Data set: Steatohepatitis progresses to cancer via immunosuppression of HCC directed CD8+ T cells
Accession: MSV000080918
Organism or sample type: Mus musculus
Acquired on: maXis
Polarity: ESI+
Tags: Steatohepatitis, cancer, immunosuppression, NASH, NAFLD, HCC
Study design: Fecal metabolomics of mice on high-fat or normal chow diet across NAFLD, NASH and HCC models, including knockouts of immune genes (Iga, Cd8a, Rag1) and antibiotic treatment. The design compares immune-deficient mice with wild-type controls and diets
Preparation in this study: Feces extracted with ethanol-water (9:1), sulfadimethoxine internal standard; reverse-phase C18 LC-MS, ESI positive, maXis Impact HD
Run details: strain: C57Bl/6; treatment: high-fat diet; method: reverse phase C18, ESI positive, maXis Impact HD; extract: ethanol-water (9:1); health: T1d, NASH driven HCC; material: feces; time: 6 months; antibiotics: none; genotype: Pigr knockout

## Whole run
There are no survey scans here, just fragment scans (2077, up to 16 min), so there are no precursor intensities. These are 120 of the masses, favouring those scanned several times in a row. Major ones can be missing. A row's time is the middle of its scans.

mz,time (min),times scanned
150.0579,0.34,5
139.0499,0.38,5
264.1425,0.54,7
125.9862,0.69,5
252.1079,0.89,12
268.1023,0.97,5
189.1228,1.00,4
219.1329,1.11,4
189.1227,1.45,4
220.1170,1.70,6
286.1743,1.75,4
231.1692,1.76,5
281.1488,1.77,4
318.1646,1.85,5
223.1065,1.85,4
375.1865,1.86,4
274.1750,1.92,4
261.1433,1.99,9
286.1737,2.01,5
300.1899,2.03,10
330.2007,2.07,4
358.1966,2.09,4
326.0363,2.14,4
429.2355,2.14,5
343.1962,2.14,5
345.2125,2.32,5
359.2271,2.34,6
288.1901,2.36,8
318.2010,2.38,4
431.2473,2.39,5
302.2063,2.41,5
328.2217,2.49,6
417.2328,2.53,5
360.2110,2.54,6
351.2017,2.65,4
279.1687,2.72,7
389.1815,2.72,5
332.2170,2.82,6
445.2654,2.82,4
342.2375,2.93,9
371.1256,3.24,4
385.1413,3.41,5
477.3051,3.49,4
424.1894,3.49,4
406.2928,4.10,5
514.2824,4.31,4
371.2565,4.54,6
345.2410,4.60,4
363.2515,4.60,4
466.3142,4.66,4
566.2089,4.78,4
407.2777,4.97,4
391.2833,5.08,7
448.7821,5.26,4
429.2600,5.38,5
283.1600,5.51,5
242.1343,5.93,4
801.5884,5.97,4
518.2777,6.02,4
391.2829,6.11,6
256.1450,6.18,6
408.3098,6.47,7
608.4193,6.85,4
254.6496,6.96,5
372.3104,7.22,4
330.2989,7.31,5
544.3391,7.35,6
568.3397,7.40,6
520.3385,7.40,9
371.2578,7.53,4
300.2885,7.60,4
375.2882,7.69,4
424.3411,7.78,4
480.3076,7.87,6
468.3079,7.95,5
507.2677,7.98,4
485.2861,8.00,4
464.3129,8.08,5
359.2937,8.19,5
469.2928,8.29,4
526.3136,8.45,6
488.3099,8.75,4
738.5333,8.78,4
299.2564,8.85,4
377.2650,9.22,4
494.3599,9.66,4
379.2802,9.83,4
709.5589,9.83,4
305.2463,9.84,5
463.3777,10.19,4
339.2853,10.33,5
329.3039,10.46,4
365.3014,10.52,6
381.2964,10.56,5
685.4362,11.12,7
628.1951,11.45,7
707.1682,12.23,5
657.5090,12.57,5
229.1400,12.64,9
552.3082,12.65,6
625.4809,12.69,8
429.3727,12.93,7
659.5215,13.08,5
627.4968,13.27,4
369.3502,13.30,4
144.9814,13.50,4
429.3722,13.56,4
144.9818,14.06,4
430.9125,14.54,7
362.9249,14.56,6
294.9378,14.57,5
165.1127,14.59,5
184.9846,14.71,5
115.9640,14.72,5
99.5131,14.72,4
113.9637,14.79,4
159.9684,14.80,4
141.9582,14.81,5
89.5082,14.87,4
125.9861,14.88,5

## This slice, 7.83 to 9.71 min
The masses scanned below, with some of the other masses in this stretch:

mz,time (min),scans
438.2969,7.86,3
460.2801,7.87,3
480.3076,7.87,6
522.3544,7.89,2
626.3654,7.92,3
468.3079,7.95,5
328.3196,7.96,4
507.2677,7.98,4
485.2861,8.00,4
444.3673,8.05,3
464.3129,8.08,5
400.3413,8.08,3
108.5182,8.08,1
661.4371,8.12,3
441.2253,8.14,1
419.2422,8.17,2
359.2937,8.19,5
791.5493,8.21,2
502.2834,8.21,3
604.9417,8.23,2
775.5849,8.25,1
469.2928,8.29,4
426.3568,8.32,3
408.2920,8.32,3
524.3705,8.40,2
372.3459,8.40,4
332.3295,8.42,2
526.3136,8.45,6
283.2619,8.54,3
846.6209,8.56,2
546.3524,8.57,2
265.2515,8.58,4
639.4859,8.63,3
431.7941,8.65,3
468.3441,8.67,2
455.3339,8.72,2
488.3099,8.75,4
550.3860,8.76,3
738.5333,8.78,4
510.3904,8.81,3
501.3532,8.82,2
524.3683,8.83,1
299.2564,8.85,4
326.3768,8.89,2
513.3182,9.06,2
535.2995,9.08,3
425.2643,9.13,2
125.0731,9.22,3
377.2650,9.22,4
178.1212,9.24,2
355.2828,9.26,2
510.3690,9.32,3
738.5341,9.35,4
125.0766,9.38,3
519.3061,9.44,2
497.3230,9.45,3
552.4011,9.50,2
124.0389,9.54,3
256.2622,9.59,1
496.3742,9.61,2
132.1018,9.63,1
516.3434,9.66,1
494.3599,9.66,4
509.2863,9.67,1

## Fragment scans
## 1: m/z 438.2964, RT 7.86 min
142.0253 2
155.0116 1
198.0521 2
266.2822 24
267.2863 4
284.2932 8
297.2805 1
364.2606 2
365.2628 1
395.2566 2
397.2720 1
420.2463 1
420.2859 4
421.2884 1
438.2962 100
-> Level 3: C21H44NO6P | [M+H]+ | LPE O-16:1 or isomer. Belongs to ether lysophosphatidylethanolamine.
Peak formulas, by exact mass:
142.0253: C2H9NO4P+
198.0521: C5H13NO5P+
266.2822: C18H36N+ (loss of C3H9O6P)
284.2932: C18H38NO+ (loss of C3H7O5P)
364.2606: C18H39NO4P+ (loss of C3H6O2)
420.2859: C21H43NO5P+ (loss of H2O)
438.2962: C21H45NO6P+ precursor

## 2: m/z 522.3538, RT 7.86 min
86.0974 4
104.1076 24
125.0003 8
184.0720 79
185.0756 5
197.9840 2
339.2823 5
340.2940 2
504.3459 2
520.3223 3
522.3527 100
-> Fragments are those of a lysophosphatidylcholine. Mass fits LPC 18:1, C26H52NO7P, as [M+H]+.
Peak formulas, by exact mass:
86.0974: C5H12N+
104.1076: C5H14NO+
125.0003: C2H6O4P+
184.0720: C5H15NO4P+
522.3527: C26H53NO7P+ precursor

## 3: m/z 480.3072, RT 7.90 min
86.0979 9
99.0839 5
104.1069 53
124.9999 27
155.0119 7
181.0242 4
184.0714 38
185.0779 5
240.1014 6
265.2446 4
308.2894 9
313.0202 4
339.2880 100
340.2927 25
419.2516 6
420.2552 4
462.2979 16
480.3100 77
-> Composition C23H47NO7P+; not identified further. Class: Glycerophospholipids.
Peak formulas, by exact mass:
104.1069: C5H14NO+
124.9999: C2H6O4P+
181.0242: C5H10O5P+
184.0714: C5H15NO4P+
339.2880: C21H39O3+ (loss of C2H8NO4P)
419.2516: C21H40O6P+ (loss of C2H7NO)
462.2979: C23H45NO6P+ (loss of H2O)
480.3100: C23H47NO7P+ precursor

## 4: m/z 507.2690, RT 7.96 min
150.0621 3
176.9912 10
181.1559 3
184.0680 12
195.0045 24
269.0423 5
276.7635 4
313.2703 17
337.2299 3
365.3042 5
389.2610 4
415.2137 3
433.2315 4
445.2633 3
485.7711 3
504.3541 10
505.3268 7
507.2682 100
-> Likely the lipid LPG 16:0 (C22H45O9P, [M+Na]+). A better scan would help confirm this.
Peak formulas, by exact mass:
176.9912: C3H7NaO5P+
181.1559: C10H22NaO+
313.2703: C19H37O3+ (loss of C3H8NaO6P)
365.3042: C21H42NaO3+ (loss of CH3O6P)
507.2682: C22H45NaO9P+ precursor

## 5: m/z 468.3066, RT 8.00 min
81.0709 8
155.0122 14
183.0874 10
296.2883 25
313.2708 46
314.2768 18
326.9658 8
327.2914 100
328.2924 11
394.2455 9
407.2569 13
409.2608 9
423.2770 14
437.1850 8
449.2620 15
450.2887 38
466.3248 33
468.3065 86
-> Fragments are those of a lysophosphatidylethanolamine. Mass fits LPE 17:0, C22H46NO7P, as [M+H]+.
Peak formulas, by exact mass:
81.0709: C6H9+
313.2708: C19H37O3+ (loss of C3H10NO4P)
407.2569: C20H40O6P+ (loss of C2H7NO)
468.3065: C22H47NO7P+ precursor

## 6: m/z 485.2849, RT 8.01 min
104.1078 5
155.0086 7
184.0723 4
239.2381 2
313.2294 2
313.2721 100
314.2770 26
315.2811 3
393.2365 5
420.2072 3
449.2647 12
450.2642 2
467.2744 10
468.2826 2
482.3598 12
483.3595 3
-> Comes out with scan 4, and the two masses fit one molecule, C22H45O9P, as [M+Na]+ there and [M+H]+ here. C22H45O9P, [M+H]+: LPG 16:0 or an isomer (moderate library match). Branching and the place of the chain on the backbone are not determined. (lysophosphatidylglycerol).
Peak formulas, by exact mass:
155.0086: C3H8O5P+
239.2381: C16H31O+
313.2721: C19H37O3+ (loss of C3H9O6P)
449.2647: C22H42O7P+ (loss of 2 H2O)

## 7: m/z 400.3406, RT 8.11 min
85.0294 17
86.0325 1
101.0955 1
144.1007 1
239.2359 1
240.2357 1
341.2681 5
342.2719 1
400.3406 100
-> Level 3: CAR 16:0 | C23H45NO4 | [M+H]+. The spectrum gives chain length, not branching or attachment site.
Peak formulas, by exact mass:
85.0294: C4H5O2+
144.1007: C7H14NO2+
239.2359: C16H31O+ (loss of C7H15NO3)
341.2681: C20H37O4+ (loss of C3H9N)
400.3406: C23H46NO4+ precursor

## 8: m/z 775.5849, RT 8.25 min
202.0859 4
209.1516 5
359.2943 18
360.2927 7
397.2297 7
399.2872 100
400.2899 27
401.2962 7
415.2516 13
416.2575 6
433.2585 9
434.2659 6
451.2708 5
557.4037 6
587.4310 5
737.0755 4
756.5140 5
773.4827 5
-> Tentative composition C48H80NaO6+.
Peak formulas, by exact mass:
359.2943: C24H39O2+

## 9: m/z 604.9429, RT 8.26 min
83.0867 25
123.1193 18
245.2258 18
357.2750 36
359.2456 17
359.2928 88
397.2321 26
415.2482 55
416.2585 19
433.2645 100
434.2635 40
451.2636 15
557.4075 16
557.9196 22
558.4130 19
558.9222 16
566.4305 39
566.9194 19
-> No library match. No formula scored well. By mass alone: 83.0867 C6H11+.

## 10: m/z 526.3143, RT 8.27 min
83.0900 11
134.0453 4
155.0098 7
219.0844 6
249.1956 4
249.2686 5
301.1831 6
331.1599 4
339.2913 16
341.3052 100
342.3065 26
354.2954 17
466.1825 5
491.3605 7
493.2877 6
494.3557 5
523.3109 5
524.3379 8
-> Tentative composition C24H49NO9P+. Class: Glycerophospholipids.
Peak formulas, by exact mass:
134.0453: C4H8NO4+
155.0098: C3H8O5P+
219.0844: C9H15O6+
339.2913: C21H39O3+ (loss of C3H10NO6P)
341.3052: C21H41O3+ (loss of C3H8NO6P)

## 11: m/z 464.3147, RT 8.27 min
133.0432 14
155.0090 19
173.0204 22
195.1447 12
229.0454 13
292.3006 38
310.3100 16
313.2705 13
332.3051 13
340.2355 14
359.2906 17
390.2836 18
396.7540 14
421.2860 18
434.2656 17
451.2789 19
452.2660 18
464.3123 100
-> Composition C23H47NO6P+; not identified further. A better scan would help confirm this.

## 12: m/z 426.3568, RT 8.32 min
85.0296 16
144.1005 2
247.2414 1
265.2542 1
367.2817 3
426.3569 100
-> Lipid: CAR 18:1 (C25H47NO4, [M+H]+).
Peak formulas, by exact mass:
144.1005: C7H14NO2+
367.2817: C22H39O4+ (loss of C3H9N)
426.3569: C25H48NO4+ precursor

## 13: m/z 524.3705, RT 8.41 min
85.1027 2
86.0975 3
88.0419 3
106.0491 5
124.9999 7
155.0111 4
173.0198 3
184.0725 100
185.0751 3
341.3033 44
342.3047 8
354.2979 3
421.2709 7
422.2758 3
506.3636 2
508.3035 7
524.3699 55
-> Composition C26H55NO7P+; not identified further. Class: Glycerophospholipids.
Peak formulas, by exact mass:
106.0491: C3H8NO3+
124.9999: C2H6O4P+
184.0725: C5H15NO4P+
341.3033: C21H41O3+ (loss of C5H14NO4P)
421.2709: C21H42O6P+ (loss of C5H13NO)
524.3699: C26H55NO7P+ precursor

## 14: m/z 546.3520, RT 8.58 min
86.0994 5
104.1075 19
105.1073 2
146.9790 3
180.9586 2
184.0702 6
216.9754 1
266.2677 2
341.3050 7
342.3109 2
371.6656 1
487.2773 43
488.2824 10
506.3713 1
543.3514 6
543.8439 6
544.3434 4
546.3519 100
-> C26H54NO7P, [M+Na]+: LPC 18:0 or an isomer (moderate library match). Compound class: lysophosphatidylcholine.
Peak formulas, by exact mass:
104.1075: C5H14NO+
341.3050: C21H41O3+
487.2773: C23H45NaO7P+ (loss of C3H9N)
546.3519: C26H54NNaO7P+ precursor

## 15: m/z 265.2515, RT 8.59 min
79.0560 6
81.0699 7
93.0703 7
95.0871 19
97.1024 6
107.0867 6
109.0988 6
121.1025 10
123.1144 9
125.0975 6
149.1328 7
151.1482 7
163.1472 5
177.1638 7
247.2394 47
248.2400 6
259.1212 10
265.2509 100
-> Composition C18H33O+; not identified further.
Peak formulas, by exact mass:
81.0699: C6H9+ (loss of C12H24O)
93.0703: C7H9+ (loss of C11H24O)
149.1328: C11H17+ (loss of C7H16O)
151.1482: C11H19+ (loss of C7H14O)
163.1472: C12H19+ (loss of C6H14O)
177.1638: C13H21+ (loss of C5H12O)
247.2394: C18H31+ (loss of H2O)
265.2509: C18H33O+ precursor

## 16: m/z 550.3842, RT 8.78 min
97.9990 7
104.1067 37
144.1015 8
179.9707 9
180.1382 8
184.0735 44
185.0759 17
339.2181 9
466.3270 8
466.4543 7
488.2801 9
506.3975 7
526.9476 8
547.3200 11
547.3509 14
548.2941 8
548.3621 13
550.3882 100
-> Fragments are those of a lysophosphatidylcholine. Mass fits LPC 20:1, C28H56NO7P, as [M+H]+.
Peak formulas, by exact mass:
104.1067: C5H14NO+
144.1015: C7H14NO2+
180.1382: C11H18NO+
466.3270: C23H49NO6P+ (loss of C5H8O)
506.3975: C27H57NO5P+ (loss of CO2)
550.3882: C28H57NO7P+ precursor

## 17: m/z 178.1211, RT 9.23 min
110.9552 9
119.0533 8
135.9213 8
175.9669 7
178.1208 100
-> Composition C11H16NO+; not identified further. A better scan would help confirm this.

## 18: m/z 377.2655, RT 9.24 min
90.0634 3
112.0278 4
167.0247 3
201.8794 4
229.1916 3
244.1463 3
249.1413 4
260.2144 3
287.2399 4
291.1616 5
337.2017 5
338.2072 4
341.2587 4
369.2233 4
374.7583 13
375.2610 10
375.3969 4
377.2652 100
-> Tentative composition C21H38NaO4+. A better scan would help confirm this.

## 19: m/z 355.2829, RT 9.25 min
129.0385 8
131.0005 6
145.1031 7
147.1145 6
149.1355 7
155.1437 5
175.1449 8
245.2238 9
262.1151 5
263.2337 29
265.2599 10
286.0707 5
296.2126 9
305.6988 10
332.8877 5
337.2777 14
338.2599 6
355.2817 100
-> Tentative composition C21H39O4+.

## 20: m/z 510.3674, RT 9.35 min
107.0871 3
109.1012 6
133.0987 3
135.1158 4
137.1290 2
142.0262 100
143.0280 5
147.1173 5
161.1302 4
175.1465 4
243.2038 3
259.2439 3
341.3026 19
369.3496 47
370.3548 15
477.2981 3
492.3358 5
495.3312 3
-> [M+H]+ of C29H52NO4P; probably CC(C)CCCC(C)C1CCC2C3CC=C4CC(OP(=O)(O)OCCN)CCC4(C)C3CCC12C or a near isomer. Class: Steroids and steroid derivatives.
Chance of each structure for C29H52NO4P [M+H]+:
0.34 CC(C)CCCC(C)C1CCC2C3CC=C4CC(OP(=O)(O)OCCN)CCC4(C)C3CCC12C
0.66 something else
Peak formulas, by exact mass:
109.1012: C8H13+
135.1158: C10H15+
142.0262: C2H9NO4P+
147.1173: C11H15+
369.3496: C27H45+ (loss of C2H8NO4P)

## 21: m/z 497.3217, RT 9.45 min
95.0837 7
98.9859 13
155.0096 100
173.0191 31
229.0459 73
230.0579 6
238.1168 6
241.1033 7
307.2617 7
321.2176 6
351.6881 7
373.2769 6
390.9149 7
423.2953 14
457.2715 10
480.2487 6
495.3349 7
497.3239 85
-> Tentatively the lipid LPG O-18:1 (C24H49O8P, [M+H]+).
Peak formulas, by exact mass:
155.0096: C3H8O5P+
173.0191: C3H10O6P+
229.0459: C6H14O7P+
321.2176: C16H34O4P+ (loss of C8H16O4)
497.3239: C24H50O8P+ precursor

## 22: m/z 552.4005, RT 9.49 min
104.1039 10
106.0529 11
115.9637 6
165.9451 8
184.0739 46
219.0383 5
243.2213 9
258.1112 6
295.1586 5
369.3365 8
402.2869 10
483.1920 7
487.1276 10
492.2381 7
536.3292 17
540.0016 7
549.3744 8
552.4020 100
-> Tentative composition C28H59NO7P+.

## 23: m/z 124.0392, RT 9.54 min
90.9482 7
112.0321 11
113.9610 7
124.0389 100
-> Tentative composition C6H6NO2+. A better scan would help confirm this.

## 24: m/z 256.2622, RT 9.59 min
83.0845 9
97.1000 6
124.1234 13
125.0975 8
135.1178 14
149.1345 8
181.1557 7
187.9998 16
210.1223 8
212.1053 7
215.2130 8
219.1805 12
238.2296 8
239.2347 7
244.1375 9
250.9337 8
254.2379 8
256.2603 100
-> Tentative composition C16H34NO+.

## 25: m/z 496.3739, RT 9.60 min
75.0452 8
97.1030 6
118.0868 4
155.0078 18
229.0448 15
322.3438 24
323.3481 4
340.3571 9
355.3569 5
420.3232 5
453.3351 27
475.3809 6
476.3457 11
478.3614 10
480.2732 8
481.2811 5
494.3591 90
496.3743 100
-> Composition C25H55NO6P+; not identified further.

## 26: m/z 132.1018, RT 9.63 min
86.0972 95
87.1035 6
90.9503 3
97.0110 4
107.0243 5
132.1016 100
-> Tentatively Leucine, CC(C)CC(N)C(=O)O or a related isomer (C6H13NO2, [M+H]+). Class: Carboxylic acids and derivatives.
Peak formulas, by exact mass:
86.0972: C5H12N+ (loss of CH2O2)
132.1016: C6H14NO2+ precursor

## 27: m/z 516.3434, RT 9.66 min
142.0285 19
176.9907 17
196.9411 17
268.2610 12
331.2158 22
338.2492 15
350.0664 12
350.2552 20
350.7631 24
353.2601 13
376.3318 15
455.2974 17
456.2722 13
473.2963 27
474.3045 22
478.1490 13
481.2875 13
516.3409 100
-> Tentative composition C25H52NNaO6P+. Another ion of the same compound would help confirm this.

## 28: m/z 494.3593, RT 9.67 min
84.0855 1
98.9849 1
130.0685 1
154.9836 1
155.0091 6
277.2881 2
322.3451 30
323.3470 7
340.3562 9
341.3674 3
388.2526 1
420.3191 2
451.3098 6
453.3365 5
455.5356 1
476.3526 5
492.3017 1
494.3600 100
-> Likely the lipid LPE O-20:1 (C25H52NO6P, [M+H]+).
Peak formulas, by exact mass:
98.9849: H4O4P+
155.0091: C3H8O5P+
277.2881: C20H37+
322.3451: C22H44N+ (loss of C3H9O6P)
340.3562: C22H46NO+ (loss of C3H7O5P)
420.3191: C22H47NO4P+ (loss of C3H6O2)
453.3365: C23H50O6P+ (loss of C2H3N)
476.3526: C25H51NO5P+ (loss of H2O)
494.3600: C25H53NO6P+ precursor

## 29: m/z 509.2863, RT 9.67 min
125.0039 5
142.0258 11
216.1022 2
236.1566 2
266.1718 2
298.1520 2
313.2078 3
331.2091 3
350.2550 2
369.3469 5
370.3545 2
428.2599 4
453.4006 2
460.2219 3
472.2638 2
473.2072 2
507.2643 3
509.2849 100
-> Composition C29H42NaO6+; not identified further. Another ion of the same compound would help confirm this.

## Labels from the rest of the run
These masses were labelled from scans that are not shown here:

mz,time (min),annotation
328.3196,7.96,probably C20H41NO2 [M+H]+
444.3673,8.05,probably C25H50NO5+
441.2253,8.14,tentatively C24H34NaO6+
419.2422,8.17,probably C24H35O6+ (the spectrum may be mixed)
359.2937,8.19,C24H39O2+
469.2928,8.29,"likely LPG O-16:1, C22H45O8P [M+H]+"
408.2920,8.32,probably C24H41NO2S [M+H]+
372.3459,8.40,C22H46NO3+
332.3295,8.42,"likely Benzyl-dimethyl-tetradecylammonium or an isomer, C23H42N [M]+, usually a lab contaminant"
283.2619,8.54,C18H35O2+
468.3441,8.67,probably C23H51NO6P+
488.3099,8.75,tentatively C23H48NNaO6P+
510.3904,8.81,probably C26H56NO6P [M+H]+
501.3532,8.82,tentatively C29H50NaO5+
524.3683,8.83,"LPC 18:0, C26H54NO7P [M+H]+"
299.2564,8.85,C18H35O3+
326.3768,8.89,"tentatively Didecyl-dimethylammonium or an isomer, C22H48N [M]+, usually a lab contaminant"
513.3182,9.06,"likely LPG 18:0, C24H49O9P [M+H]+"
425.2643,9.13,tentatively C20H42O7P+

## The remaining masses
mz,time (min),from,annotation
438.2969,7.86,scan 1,"tentatively LPE O-16:1 or an isomer, C21H44NO6P [M+H]+"
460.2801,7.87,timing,probably [M+Na]+ of the molecule that gives 438.2969 (tentatively LPE O-16:1 or an isomer)
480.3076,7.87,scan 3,C23H47NO7P+
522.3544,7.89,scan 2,"LPC 18:1, C26H52NO7P [M+H]+"
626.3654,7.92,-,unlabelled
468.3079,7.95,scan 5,"LPE 17:0, C22H46NO7P [M+H]+"
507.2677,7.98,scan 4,"likely LPG 16:0, C22H45O9P [M+Na]+"
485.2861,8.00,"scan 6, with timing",probably [M+H]+ of the molecule that gives 507.2677 (likely LPG 16:0)
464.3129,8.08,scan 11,probably C23H47NO6P+
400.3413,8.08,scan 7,"CAR 16:0, C23H45NO4 [M+H]+"
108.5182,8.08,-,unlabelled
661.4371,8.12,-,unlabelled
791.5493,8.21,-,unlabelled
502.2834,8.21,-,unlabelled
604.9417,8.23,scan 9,unlabelled
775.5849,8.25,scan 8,tentatively C48H80NaO6+
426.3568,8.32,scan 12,"CAR 18:1, C25H47NO4 [M+H]+"
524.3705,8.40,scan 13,C26H55NO7P+
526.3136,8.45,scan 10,tentatively C24H49NO9P+
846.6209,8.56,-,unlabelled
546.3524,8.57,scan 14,"tentatively LPC 18:0 or an isomer, C26H54NO7P [M+Na]+"
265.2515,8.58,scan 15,C18H33O+
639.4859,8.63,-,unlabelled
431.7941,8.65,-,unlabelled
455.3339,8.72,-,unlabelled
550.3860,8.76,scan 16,"LPC 20:1, C28H56NO7P [M+H]+"
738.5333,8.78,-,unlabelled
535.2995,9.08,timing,probably [M+Na]+ of the molecule that gives 513.3182 (likely LPG 18:0)
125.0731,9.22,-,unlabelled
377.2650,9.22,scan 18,tentatively C21H38NaO4+
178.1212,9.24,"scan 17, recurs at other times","probably C11H16NO+ (perhaps background, or a peak's tail)"
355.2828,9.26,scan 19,tentatively C21H39O4+
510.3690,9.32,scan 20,"likely CC(C)CCCC(C)C1CCC2C3CC=C4CC(OP(=O)(O)OCCN)CCC4(C)C3CCC12C or an isomer, C29H52NO4P [M+H]+"
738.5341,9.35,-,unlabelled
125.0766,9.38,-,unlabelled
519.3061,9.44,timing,probably [M+Na]+ of the molecule that gives 497.3230 (tentatively LPG O-18:1)
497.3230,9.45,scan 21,"tentatively LPG O-18:1, C24H49O8P [M+H]+"
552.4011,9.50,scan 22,tentatively C28H59NO7P+
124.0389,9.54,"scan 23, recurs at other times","tentatively C6H6NO2+ (perhaps background, or a peak's tail)"
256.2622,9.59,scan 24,tentatively C16H34NO+
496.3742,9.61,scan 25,probably C25H55NO6P+
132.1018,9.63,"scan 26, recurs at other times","tentatively Leucine or an isomer, C6H13NO2 [M+H]+ (perhaps background, or a peak's tail)"
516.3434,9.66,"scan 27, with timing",probably [M+Na]+ of the molecule that gives 494.3599 (likely LPE O-20:1)
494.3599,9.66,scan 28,"likely LPE O-20:1, C25H52NO6P [M+H]+"
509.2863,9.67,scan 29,probably C29H42NaO6+

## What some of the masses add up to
- At 7.86 min, 2 masses probably come from one molecule, tentatively LPE O-16:1 or an isomer (C21H44NO6P): 438.2969 [M+H]+ and 460.2801 [M+Na]+.
- At 7.98 min, 2 masses probably come from one molecule, likely LPG 16:0 (C22H45O9P): 507.2677 [M+Na]+ and 485.2861 [M+H]+.
- At 9.06 min, 2 masses probably come from one molecule, likely LPG 18:0 (C24H49O9P): 513.3182 [M+H]+ and 535.2995 [M+Na]+.
- At 9.45 min, 2 masses probably come from one molecule, tentatively LPG O-18:1 (C24H49O8P): 497.3230 [M+H]+ and 519.3061 [M+Na]+.
- At 9.66 min, 2 masses probably come from one molecule, likely LPE O-20:1 (C25H52NO6P): 494.3599 [M+H]+ and 516.3434 [M+Na]+.